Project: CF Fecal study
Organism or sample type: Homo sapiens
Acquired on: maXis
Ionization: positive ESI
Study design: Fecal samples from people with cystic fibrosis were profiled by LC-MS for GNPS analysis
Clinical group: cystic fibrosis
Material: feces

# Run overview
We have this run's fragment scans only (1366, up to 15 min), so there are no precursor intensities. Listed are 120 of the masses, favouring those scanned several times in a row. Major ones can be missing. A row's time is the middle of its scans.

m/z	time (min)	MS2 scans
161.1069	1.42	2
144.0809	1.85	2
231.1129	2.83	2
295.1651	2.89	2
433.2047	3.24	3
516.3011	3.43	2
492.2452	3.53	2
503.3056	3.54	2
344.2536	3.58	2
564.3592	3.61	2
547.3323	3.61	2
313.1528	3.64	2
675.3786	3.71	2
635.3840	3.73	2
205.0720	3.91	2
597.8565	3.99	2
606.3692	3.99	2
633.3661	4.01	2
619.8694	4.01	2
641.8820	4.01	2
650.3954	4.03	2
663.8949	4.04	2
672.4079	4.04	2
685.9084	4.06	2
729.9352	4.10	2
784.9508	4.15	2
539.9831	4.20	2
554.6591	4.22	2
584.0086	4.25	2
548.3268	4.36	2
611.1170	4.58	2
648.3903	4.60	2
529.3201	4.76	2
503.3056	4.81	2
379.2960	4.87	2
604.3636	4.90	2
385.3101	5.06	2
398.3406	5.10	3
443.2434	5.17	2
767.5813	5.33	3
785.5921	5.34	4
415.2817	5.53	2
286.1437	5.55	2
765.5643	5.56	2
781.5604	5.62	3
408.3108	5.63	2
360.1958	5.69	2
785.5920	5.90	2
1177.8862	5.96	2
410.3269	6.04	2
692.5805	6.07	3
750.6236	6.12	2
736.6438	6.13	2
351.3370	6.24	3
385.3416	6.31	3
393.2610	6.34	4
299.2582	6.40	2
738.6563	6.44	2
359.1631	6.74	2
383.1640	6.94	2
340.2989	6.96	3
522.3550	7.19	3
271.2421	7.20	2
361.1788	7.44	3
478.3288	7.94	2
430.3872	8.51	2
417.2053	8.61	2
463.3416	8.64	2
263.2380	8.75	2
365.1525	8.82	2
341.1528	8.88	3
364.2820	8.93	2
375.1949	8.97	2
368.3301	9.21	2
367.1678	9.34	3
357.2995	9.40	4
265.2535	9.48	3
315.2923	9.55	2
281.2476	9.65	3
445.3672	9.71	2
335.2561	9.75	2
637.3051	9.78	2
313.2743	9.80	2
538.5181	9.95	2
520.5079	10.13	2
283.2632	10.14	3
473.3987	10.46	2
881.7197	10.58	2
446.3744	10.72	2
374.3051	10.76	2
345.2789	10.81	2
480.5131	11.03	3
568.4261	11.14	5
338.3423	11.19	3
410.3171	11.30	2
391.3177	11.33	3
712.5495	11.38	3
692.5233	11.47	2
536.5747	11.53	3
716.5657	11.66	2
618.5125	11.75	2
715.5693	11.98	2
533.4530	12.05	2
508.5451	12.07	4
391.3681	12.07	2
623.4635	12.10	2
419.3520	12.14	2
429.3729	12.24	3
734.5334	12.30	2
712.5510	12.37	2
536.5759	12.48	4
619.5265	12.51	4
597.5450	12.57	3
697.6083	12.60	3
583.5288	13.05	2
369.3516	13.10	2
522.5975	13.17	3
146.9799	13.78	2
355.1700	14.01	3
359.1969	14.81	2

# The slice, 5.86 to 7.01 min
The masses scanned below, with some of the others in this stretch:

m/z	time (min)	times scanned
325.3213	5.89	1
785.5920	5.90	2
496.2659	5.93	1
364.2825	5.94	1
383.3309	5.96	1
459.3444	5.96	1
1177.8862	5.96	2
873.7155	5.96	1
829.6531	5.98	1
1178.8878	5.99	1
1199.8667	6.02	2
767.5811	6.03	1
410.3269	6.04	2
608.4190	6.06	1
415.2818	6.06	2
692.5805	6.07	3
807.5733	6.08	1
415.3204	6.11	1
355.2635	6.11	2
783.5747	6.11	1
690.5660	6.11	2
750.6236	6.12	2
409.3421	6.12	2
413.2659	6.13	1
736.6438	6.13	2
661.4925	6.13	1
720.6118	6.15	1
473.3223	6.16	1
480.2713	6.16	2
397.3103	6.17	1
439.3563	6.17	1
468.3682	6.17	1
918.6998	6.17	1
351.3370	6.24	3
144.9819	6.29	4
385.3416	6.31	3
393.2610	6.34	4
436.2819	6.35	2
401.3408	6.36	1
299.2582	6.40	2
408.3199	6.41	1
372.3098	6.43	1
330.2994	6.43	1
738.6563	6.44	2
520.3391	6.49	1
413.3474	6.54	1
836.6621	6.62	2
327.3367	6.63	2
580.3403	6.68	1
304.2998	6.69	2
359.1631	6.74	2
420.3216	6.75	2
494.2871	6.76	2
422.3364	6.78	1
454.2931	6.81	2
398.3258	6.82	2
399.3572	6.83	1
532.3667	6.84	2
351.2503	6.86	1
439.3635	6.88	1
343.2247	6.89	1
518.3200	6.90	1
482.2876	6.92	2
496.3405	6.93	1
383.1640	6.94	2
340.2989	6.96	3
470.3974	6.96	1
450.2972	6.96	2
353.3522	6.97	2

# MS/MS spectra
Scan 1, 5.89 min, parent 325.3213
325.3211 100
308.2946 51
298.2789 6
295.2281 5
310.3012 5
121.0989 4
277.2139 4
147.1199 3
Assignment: Likely formula C20H40N2O ([M+H]+, ion C20H41N2O+).
Annotated peaks: 308.2946: C20H38NO+ loss of NH3; 325.3211: C20H41N2O+ (precursor)

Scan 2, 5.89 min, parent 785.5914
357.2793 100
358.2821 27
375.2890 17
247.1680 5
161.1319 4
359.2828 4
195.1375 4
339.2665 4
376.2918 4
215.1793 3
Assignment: Ion formula C48H81O8+; adduct and structure open. Likely class: Steroids and steroid derivatives.
Annotated peaks: 161.1319: C12H17+; 247.1680: C16H23O2+; 357.2793: C24H37O2+; 375.2890: C24H39O3+

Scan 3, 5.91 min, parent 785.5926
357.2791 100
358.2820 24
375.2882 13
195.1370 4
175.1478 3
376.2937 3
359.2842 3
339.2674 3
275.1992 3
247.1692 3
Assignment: Ion formula C48H81O8+; adduct and structure open. Likely class: Steroids and steroid derivatives.
Annotated peaks: 357.2791: C24H37O2+; 375.2882: C24H39O3+

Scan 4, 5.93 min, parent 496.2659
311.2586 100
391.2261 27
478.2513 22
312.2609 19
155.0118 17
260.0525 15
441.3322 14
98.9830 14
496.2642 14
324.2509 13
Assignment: Likely the lipid LPS 16:1 (C22H42NO9P, [M+H]+).
Annotated peaks: 260.0525: C6H15NO8P+; 311.2586: C19H35O3+ loss of C3H8NO6P; 391.2261: C19H36O6P+ loss of C3H7NO3; 496.2642: C22H43NO9P+ (precursor)

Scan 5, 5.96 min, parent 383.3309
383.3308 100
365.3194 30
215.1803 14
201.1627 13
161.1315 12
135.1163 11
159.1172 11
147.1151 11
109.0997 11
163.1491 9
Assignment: Ion formula C27H43O+; adduct and structure open. Likely class: Steroids and steroid derivatives.
Annotated peaks: 135.1163: C10H15+; 159.1172: C12H15+; 161.1315: C12H17+; 201.1627: C15H21+ loss of C12H22O; 215.1803: C16H23+ loss of C11H20O; 365.3194: C27H41+ loss of H2O; 383.3308: C27H43O+ (precursor)

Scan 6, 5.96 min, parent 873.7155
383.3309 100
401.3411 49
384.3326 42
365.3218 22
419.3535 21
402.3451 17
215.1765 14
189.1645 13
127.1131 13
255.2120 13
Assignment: Ion formula probably C54H97O8+. Likely class: Steroids and steroid derivatives.
Annotated peaks: 189.1645: C14H21+; 255.2120: C19H27+; 365.3218: C27H41+; 383.3309: C27H43O+; 401.3411: C27H45O2+; 419.3535: C27H47O3+
Possible structures for C27H48O4 [2M+H]+ (probability): CC(CCC(O)C(C)(C)O)C1CCC2C3C(O)CC4CC(O)CCC4(C)C3CCC12C, p=0.16; CC(CO)CCCC(C)(O)C1CCC2C3CC(O)C4CC(O)CCC4(C)C3CCC21C, p=0.09; CC(CCC(O)C(C)(C)O)C1CCC2C3CC(O)C4CC(O)CCC4(C)C3CCC12C (in silico), p=0.08; other, p=0.67

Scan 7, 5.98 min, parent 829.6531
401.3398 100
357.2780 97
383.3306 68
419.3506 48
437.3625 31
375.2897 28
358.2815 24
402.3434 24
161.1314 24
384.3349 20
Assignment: Unassigned.

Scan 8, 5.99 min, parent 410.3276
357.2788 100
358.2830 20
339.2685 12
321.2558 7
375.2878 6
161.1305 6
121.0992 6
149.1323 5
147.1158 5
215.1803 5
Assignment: C24H40O4, seen as [M+NH4]+. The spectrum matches Deoxycholic acid, CC(CCC(=O)O)C1CCC2C3CCC4CC(O)CCC4(C)C3CC(O)C12C (MSI level 2). Belongs to Lipids and lipid-like molecules / Steroids and steroid derivatives.
Annotated peaks: 147.1158: C11H15+; 149.1323: C11H17+; 215.1803: C16H23+; 321.2558: C24H33+; 339.2685: C24H35O+; 357.2788: C24H37O2+ loss of 2 H2O + NH3; 375.2878: C24H39O3+ loss of H2O + NH3

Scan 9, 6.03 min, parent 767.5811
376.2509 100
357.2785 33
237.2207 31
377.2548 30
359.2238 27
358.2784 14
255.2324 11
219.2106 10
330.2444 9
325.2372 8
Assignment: Ion formula probably C48H79O7+. A better scan would help confirm this.

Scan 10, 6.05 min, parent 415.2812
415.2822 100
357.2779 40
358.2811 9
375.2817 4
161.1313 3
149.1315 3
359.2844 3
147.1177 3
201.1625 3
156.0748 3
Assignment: Comes out with scan 8, and the two masses fit one molecule, C24H40O4, as [M+NH4]+ there and [M+Na]+ here. That would make the ion C24H40NaO4+.
Annotated peaks: 147.1177: C11H15+; 149.1315: C11H17+; 161.1313: C12H17+; 201.1625: C15H21+; 415.2822: C24H40NaO4+ (precursor)

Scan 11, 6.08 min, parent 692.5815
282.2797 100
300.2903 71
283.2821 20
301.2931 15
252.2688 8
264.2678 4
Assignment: Candidate ion formulas, none certain: C42H78NO6+, score 0.61. Assuming C42H78NO6+: fragment formulas: 300.2903 C18H38NO2+, 282.2797 C18H36NO+, 264.2678 C18H34N+, 252.2688 C17H34N+.

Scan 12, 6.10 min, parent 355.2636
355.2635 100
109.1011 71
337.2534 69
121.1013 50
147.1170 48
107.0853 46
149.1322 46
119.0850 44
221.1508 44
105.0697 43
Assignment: Ion formula C24H35O2+; adduct and structure open. Likely class: Steroids and steroid derivatives.
Annotated peaks: 105.0697: C8H9+; 107.0853: C8H11+; 109.1011: C8H13+; 119.0850: C9H11+; 121.1013: C9H13+; 147.1170: C11H15+; 149.1322: C11H17+; 337.2534: C24H33O+ loss of H2O; 355.2635: C24H35O2+ (precursor)

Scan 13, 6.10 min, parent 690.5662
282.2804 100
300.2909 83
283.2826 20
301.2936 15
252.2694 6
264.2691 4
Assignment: Candidate ion formulas, none certain: C42H76NO6+, score 0.68. Assuming C42H76NO6+: assigned ions: 300.2909 C18H38NO2+, 282.2804 C18H36NO+, 252.2694 C17H34N+.

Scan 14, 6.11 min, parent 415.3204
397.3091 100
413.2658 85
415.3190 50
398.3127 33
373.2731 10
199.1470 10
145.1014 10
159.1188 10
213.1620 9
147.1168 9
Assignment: Likely trihydroxycholestanoic acid, CC(CCCC(C)C1CCC2C3C(O)CC4CC(O)CCC4(C)C3CC(O)C12C)C(=O)O or a close isomer (C27H46O5, [M+H-2H2O]+). Likely class: Steroids and steroid derivatives.
Annotated peaks: 145.1014: C11H13+; 147.1168: C11H15+; 199.1470: C15H19+; 373.2731: C24H37O3+ loss of C3H6; 397.3091: C27H41O2+ loss of H2O; 415.3190: C27H43O3+ (precursor)
Possible structures for C27H46O5 [M+H-2H2O]+ (probability): trihydroxycholestanoic acid, CC(CCCC(C)C1CCC2C3C(O)CC4CC(O)CCC4(C)C3CC(O)C12C)C(=O)O, p=0.19; CC(CCCC(C)C1CC(O)C2C3C(O)CC4CC(O)CCC4(C)C3CCC12C)C(=O)O, p=0.06; CCC1C(O)C2C(CC(O)C3(C)C(C(C)CC(C)C(=O)O)CCC23)C2(C)CCC(O)CC12, p=0.04; other, p=0.71

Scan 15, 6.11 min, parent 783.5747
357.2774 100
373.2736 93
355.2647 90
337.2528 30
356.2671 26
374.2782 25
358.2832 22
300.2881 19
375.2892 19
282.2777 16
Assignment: Tentatively CC(CCC(=O)O)C1CCC2C3C(O)CC4CC(OC(=O)CCC(C)C5CCC6C7C(O)CC8CC(O)CCC8(C)C7CC(O)C56C)CCC4(C)C3CCC12C or a related isomer (C48H78O8, [M+H]+).
Annotated peaks: 337.2528: C24H33O+; 355.2647: C24H35O2+; 357.2774: C24H37O2+; 373.2736: C24H37O3+; 375.2892: C24H39O3+
Possible structures for C48H78O8 [M+H]+ (probability): CC(CCC(=O)O)C1CCC2C3C(O)CC4CC(OC(=O)CCC(C)C5CCC6C7C(O)CC8CC(O)CCC8(C)C7CC(O)C56C)CCC4(C)C3CCC12C, p=0.21; CC(CCC(=O)OC1CCC2(C)C(C1)CC(O)C1C2CC(O)C2(C)C(C(C)CCC(=O)O)CCC12)C1CCC2C3CCC4CC(O)CCC4(C)C3CC(O)C12C, p=0.10; CC(CCC(=O)OC1CCC2(C)C(C1)CC(O)C1C2CC(O)C2(C)C(C(C)CCC(=O)O)CCC12)C1CCC2C3C(O)CC4CC(O)CCC4(C)C3CCC12C, p=0.07; other, p=0.62

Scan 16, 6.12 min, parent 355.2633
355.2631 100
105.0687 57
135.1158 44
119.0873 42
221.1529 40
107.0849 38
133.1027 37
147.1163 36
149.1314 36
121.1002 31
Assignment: Ion formula C24H35O2+; adduct and structure open. Likely class: Steroids and steroid derivatives.
Annotated peaks: 107.0849: C8H11+; 121.1002: C9H13+; 135.1158: C10H15+; 147.1163: C11H15+; 149.1314: C11H17+; 221.1529: C14H21O2+ loss of C10H14; 355.2631: C24H35O2+ (precursor)

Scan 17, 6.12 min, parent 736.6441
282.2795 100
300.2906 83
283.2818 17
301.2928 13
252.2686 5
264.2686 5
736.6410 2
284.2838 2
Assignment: Candidate ion formulas, none certain: C45H86NO6+, score 0.68. The first would be C45H82O6 as [M+NH4]+. Assuming C45H86NO6+: fragments: 300.2906 C18H38NO2+, 282.2795 C18H36NO+, 264.2686 C18H34N+, 252.2686 C17H34N+.

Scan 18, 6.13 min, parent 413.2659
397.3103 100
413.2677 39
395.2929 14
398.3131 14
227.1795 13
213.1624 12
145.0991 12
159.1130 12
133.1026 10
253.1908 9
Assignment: Ion formula probably C24H38NaO4+. A better scan would help confirm this. Some main peaks are unassigned, so the spectrum may be mixed.

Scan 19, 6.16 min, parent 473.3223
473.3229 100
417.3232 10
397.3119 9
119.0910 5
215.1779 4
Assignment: Ion formula probably C27H46NaO5+. A better scan would help confirm this.

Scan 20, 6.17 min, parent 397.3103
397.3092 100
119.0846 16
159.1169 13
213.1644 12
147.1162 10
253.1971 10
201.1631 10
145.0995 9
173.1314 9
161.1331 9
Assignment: Ion formula C27H41O2+; adduct and structure open.

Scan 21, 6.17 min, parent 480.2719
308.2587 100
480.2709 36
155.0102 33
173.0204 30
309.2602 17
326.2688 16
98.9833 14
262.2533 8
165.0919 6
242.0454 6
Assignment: Ion formula probably C22H43NO8P+. Likely class: Glycerophospholipids.
Annotated peaks: 98.9833: H4O4P+; 155.0102: C3H8O5P+; 165.0919: C10H13O2+; 173.0204: C3H10O6P+; 262.2533: C18H32N+; 308.2587: C19H34NO2+ loss of C3H9O6P; 326.2688: C19H36NO3+ loss of C3H7O5P; 480.2709: C22H43NO8P+ (precursor)

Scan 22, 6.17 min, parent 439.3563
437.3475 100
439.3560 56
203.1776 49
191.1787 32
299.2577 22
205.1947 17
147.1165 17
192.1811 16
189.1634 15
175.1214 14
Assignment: Ion formula C30H47O2+; adduct and structure open. A better scan would help confirm this.

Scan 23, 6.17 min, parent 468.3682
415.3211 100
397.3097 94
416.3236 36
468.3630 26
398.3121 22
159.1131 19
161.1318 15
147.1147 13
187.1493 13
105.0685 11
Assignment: Appears at about the same time as scan 14, and the two masses fit one molecule, C27H46O5, as [M+H-2H2O]+ there and [M+NH4]+ here. So this ion is probably C27H50NO5+.
Annotated peaks: 161.1318: C12H17+; 397.3097: C27H41O2+; 415.3211: C27H43O3+ loss of 2 H2O + NH3; 468.3630: C27H50NO5+ (precursor)

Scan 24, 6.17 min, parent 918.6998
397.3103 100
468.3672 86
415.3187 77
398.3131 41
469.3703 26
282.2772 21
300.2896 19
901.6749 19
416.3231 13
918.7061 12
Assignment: Comes out with scan 14, and together they fit one molecule, C27H46O5, as [M+H-2H2O]+ there and [2M+NH4]+ here. Tentatively trihydroxycholestanoic acid, CC(CCCC(C)C1CCC2C3C(O)CC4CC(O)CCC4(C)C3CC(O)C12C)C(=O)O (C27H46O5, [2M+NH4]+). Another ion of the same compound would help confirm this.
Annotated peaks: 282.2772: C18H36NO+; 300.2896: C18H38NO2+; 397.3103: C27H41O2+; 415.3187: C27H43O3+; 468.3672: C27H50NO5+; 901.6749: C54H93O10+ loss of NH3; 918.7061: C54H96NO10+ (precursor)

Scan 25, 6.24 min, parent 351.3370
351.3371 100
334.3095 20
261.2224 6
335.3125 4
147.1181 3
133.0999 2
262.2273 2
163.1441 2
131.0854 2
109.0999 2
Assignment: A weak lead: FA 18:2 amide of putrescine, C22H42N2O, [M+H]+.

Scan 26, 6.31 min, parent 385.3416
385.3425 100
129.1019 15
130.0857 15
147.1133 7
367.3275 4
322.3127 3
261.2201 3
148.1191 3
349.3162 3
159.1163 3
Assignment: Likely formula C22H44N2O3 ([M+H]+, ion C22H45N2O3+). A better scan would help confirm this.
Annotated peaks: 129.1019: C6H13N2O+; 130.0857: C6H12NO2+; 147.1133: C6H15N2O2+; 159.1163: C12H15+; 385.3425: C22H45N2O3+ (precursor)
Possible structures for C22H44N2O3 [M+H]+ (probability): 2-amino-6-(hexadecanoylamino)hexanoic acid, CCCCCCCCCCCCCCCC(=O)NCCCCC(N)C(=O)O, p=0.27; Lys-C16:0, CCCCCCCCCCCCCCCC(=O)NC(CCCCN)C(=O)O, p=0.18; other, p=0.55

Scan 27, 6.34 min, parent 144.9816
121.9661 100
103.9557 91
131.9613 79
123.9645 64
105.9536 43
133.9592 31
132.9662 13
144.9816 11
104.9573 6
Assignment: Likely inorganic or metal-containing ion.

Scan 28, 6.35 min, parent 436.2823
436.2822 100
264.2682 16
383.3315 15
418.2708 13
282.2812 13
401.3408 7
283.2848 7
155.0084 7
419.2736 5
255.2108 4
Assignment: Ion formula probably C21H43NO6P+.

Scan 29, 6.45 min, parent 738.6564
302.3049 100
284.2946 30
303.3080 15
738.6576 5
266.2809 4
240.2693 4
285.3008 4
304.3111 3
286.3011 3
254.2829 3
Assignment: Candidate ion formulas, none certain: C45H88NO6+, score 0.22.

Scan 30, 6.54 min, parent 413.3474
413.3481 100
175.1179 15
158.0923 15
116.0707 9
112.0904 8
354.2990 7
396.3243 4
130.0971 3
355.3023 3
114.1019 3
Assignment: Putatively C16:0 N-Acyl Arginine (C22H44N4O3, [M+H]+): C(CCCCCCC)CCCCCCCC(=O)NC(CCCN=C(N)N)C(=O)O Chain, branch and double-bond positions are not determined.
Annotated peaks: 114.1019: C5H12N3+; 116.0707: C5H10NO2+; 130.0971: C5H12N3O+; 158.0923: C6H12N3O2+; 175.1179: C6H15N4O2+; 354.2990: C21H40NO3+ loss of CH5N3; 413.3481: C22H45N4O3+ (precursor)

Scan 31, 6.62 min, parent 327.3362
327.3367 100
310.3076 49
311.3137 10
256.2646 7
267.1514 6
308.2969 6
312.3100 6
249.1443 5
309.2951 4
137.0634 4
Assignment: Ion formula C20H43N2O+; adduct and structure open. A better scan would help confirm this.

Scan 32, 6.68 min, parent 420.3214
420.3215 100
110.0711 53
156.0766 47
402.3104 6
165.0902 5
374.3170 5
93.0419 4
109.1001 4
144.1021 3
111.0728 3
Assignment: A weak lead: FA 18:1 amide of histidine, C24H41N3O3, [M+H]+.
Annotated peaks: 109.1001: C8H13+; 110.0711: C5H8N3+; 144.1021: C7H14NO2+; 156.0766: C6H10N3O2+; 165.0902: C10H13O2+; 374.3170: C23H40N3O+ loss of CH2O2; 402.3104: C24H40N3O2+ loss of H2O; 420.3215: C24H42N3O3+ (precursor)

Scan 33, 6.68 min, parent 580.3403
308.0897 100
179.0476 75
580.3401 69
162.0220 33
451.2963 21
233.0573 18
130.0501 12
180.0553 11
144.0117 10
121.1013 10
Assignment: Tentatively CC(C)=CCCC(C)=CCCC(C)=CCCC(C)=CCSCC(NC(=O)CCC(N)C(=O)O)C(=O)NCC(=O)O or a related isomer (C30H49N3O6S, [M+H]+). Likely class: Carboxylic acids and derivatives.
Annotated peaks: 121.1013: C9H13+; 130.0501: C5H8NO3+; 144.0117: C5H6NO2S+; 162.0220: C5H8NO3S+; 180.0553: C11H6N3+; 580.3401: C30H50N3O6S+ (precursor)

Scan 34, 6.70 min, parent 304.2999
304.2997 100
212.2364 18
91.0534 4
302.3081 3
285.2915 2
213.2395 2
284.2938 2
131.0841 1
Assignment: [M]+ of C21H38N: Benzododecinium, CCCCCCCCCCCC[N+](C)(C)Cc1ccccc1, or an isomer much like it. Likely class: Benzene and substituted derivatives.
Annotated peaks: 91.0534: C7H7+; 212.2364: C14H30N+ loss of C7H8; 304.2997: C21H38N+ (precursor)

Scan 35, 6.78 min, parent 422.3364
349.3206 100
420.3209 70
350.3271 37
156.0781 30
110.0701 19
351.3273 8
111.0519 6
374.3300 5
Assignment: Candidate ion formulas, none certain: C24H44N3O3+, score 0.21.

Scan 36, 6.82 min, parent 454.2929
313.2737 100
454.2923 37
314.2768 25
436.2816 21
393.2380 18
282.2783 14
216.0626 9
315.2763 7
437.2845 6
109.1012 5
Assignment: LPE 16:0, C21H44NO7P, [M+H]+; lysophosphatidylethanolamine by its class-specific fragments. Branching and the place of the chain on the backbone are not determined.
Annotated peaks: 109.1012: C8H13+; 216.0626: C5H15NO6P+; 282.2783: C18H36NO+ loss of C3H9O6P; 313.2737: C19H37O3+ loss of C2H8NO4P; 393.2380: C19H38O6P+ loss of C2H7NO; 436.2816: C21H43NO6P+ loss of H2O; 454.2923: C21H45NO7P+ (precursor)

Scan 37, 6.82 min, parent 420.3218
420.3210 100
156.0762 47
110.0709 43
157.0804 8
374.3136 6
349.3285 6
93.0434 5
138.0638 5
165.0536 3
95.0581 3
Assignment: Ion formula probably C24H42N3O3+. A better scan would help confirm this.
Annotated peaks: 110.0709: C5H8N3+; 156.0762: C6H10N3O2+; 165.0536: C9H9O3+; 420.3210: C24H42N3O3+ (precursor)

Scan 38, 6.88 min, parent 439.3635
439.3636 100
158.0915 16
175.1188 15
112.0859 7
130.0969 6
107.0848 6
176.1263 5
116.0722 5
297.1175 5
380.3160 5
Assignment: Likely formula C24H46N4O3 ([M+H]+, ion C24H47N4O3+). Likely class: Carboxylic acids and derivatives.
Annotated peaks: 107.0848: C8H11+; 112.0859: C5H10N3+; 130.0969: C5H12N3O+; 158.0915: C6H12N3O2+; 175.1188: C6H15N4O2+; 380.3160: C23H42NO3+ loss of CH5N3; 439.3636: C24H47N4O3+ (precursor)

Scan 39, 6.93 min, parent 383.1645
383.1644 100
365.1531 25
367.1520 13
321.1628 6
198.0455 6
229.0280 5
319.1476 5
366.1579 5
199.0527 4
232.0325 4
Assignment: Neutral losses: H2O to 365.1531, CH2O2 + H2O to 319.1476.

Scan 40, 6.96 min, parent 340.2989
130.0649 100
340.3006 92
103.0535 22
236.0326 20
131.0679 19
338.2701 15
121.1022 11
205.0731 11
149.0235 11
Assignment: Fragments with one fitting formula: 130.0649 C9H8N+, 103.0535 C8H7+. Candidate ion formulas, none certain: C24H38N+, score 0.45.

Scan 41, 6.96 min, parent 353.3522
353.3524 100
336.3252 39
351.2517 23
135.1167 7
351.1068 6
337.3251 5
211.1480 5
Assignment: Ion formula C22H45N2O+; adduct and structure open.
Annotated peaks: 135.1167: C10H15+; 336.3252: C22H42NO+ loss of NH3; 353.3524: C22H45N2O+ (precursor)

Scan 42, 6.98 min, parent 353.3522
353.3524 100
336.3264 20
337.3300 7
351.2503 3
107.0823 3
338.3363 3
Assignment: Ion formula C22H45N2O+; adduct and structure open.
Annotated peaks: 336.3264: C22H42NO+ loss of NH3; 353.3524: C22H45N2O+ (precursor)

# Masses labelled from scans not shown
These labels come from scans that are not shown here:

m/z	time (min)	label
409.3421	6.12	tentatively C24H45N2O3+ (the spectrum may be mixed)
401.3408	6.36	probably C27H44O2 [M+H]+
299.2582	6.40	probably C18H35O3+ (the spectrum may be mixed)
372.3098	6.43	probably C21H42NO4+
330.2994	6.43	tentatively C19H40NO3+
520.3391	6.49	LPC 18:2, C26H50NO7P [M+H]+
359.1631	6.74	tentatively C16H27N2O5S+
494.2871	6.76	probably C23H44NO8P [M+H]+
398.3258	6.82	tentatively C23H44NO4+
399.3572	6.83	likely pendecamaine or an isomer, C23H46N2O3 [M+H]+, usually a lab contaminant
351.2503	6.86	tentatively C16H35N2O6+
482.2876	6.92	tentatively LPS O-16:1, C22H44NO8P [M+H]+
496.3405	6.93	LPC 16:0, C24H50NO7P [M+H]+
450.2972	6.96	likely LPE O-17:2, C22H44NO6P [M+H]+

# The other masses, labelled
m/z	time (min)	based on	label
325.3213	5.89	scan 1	probably C20H40N2O [M+H]+
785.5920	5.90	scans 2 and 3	C48H81O8+
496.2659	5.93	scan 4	likely LPS 16:1, C22H42NO9P [M+H]+
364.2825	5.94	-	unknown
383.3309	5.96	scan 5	C27H43O+
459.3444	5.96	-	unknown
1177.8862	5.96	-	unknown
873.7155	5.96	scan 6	tentatively C54H97O8+
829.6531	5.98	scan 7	unknown
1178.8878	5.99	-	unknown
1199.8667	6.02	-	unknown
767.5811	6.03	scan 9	tentatively C48H79O7+
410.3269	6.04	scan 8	putatively Deoxycholic acid, C24H40O4 [M+NH4]+
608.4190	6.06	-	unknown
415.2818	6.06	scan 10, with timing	probably [M+Na]+ of the molecule that gives 410.3269 (putatively Deoxycholic acid)
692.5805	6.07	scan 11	unknown
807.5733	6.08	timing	probably [2M+Na]+ of the molecule that gives 410.3269 (putatively Deoxycholic acid)
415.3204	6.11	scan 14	likely trihydroxycholestanoic acid or an isomer, C27H46O5 [M+H-2H2O]+
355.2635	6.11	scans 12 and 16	C24H35O2+
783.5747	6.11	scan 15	tentatively CC(CCC(=O)O)C1CCC2C3C(O)CC4CC(OC(=O)CCC(C)C5CCC6C7C(O)CC8CC(O)CCC8(C)C7CC(O)C56C)CCC4(C)C3CCC12C or an isomer, C48H78O8 [M+H]+
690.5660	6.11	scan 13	unknown
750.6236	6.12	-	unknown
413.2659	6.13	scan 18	tentatively C24H38NaO4+ (the spectrum may be mixed)
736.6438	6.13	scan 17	unknown
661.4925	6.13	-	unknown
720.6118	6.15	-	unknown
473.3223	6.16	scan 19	tentatively C27H46NaO5+
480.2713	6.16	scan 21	tentatively C22H43NO8P+
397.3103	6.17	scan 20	probably C27H41O2+
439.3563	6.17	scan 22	probably C30H47O2+
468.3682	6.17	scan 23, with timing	probably [M+NH4]+ of the molecule that gives 415.3204 (likely trihydroxycholestanoic acid or an isomer)
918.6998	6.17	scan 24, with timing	probably [2M+NH4]+ of the molecule that gives 415.3204 (likely trihydroxycholestanoic acid or an isomer)
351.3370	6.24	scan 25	tentatively FA 18:2 amide of putrescine, C22H42N2O [M+H]+
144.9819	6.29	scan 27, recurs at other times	probably an inorganic or metal-containing ion (perhaps background, or a peak's tail)
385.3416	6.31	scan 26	probably C22H44N2O3 [M+H]+
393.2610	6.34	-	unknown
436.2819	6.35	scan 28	tentatively C21H43NO6P+
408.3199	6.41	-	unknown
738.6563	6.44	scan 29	unknown
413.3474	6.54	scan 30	putatively C16:0 N-Acyl Arginine or an isomer, C22H44N4O3 [M+H]+
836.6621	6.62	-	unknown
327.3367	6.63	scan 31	probably C20H43N2O+
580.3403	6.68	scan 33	tentatively CC(C)=CCCC(C)=CCCC(C)=CCCC(C)=CCSCC(NC(=O)CCC(N)C(=O)O)C(=O)NCC(=O)O or an isomer, C30H49N3O6S [M+H]+
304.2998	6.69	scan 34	Benzododecinium or an isomer, C21H38N [M]+, usually a lab contaminant
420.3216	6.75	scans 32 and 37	tentatively FA 18:1 amide of histidine, C24H41N3O3 [M+H]+
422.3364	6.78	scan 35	unknown
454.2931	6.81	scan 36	LPE 16:0, C21H44NO7P [M+H]+
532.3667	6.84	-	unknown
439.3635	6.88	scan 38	probably C24H46N4O3 [M+H]+
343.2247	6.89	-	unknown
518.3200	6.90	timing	probably [M+Na]+ of the molecule that gives 496.3405 (LPC 16:0)
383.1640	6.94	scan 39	unknown
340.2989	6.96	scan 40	unknown
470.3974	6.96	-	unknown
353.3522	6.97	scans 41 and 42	C22H45N2O+

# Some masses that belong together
- At 6.04 min, 3 masses probably come from one molecule, putatively Deoxycholic acid (C24H40O4): 410.3269 [M+NH4]+, 415.2818 [M+Na]+ and 807.5733 [2M+Na]+.
- At 6.11 min, 3 masses probably come from one molecule, likely trihydroxycholestanoic acid or an isomer (C27H46O5): 415.3204 [M+H-2H2O]+, 468.3682 [M+NH4]+ and 918.6998 [2M+NH4]+.
- At 6.93 min, 2 masses probably come from one molecule, LPC 16:0 (C24H50NO7P): 496.3405 [M+H]+ and 518.3200 [M+Na]+.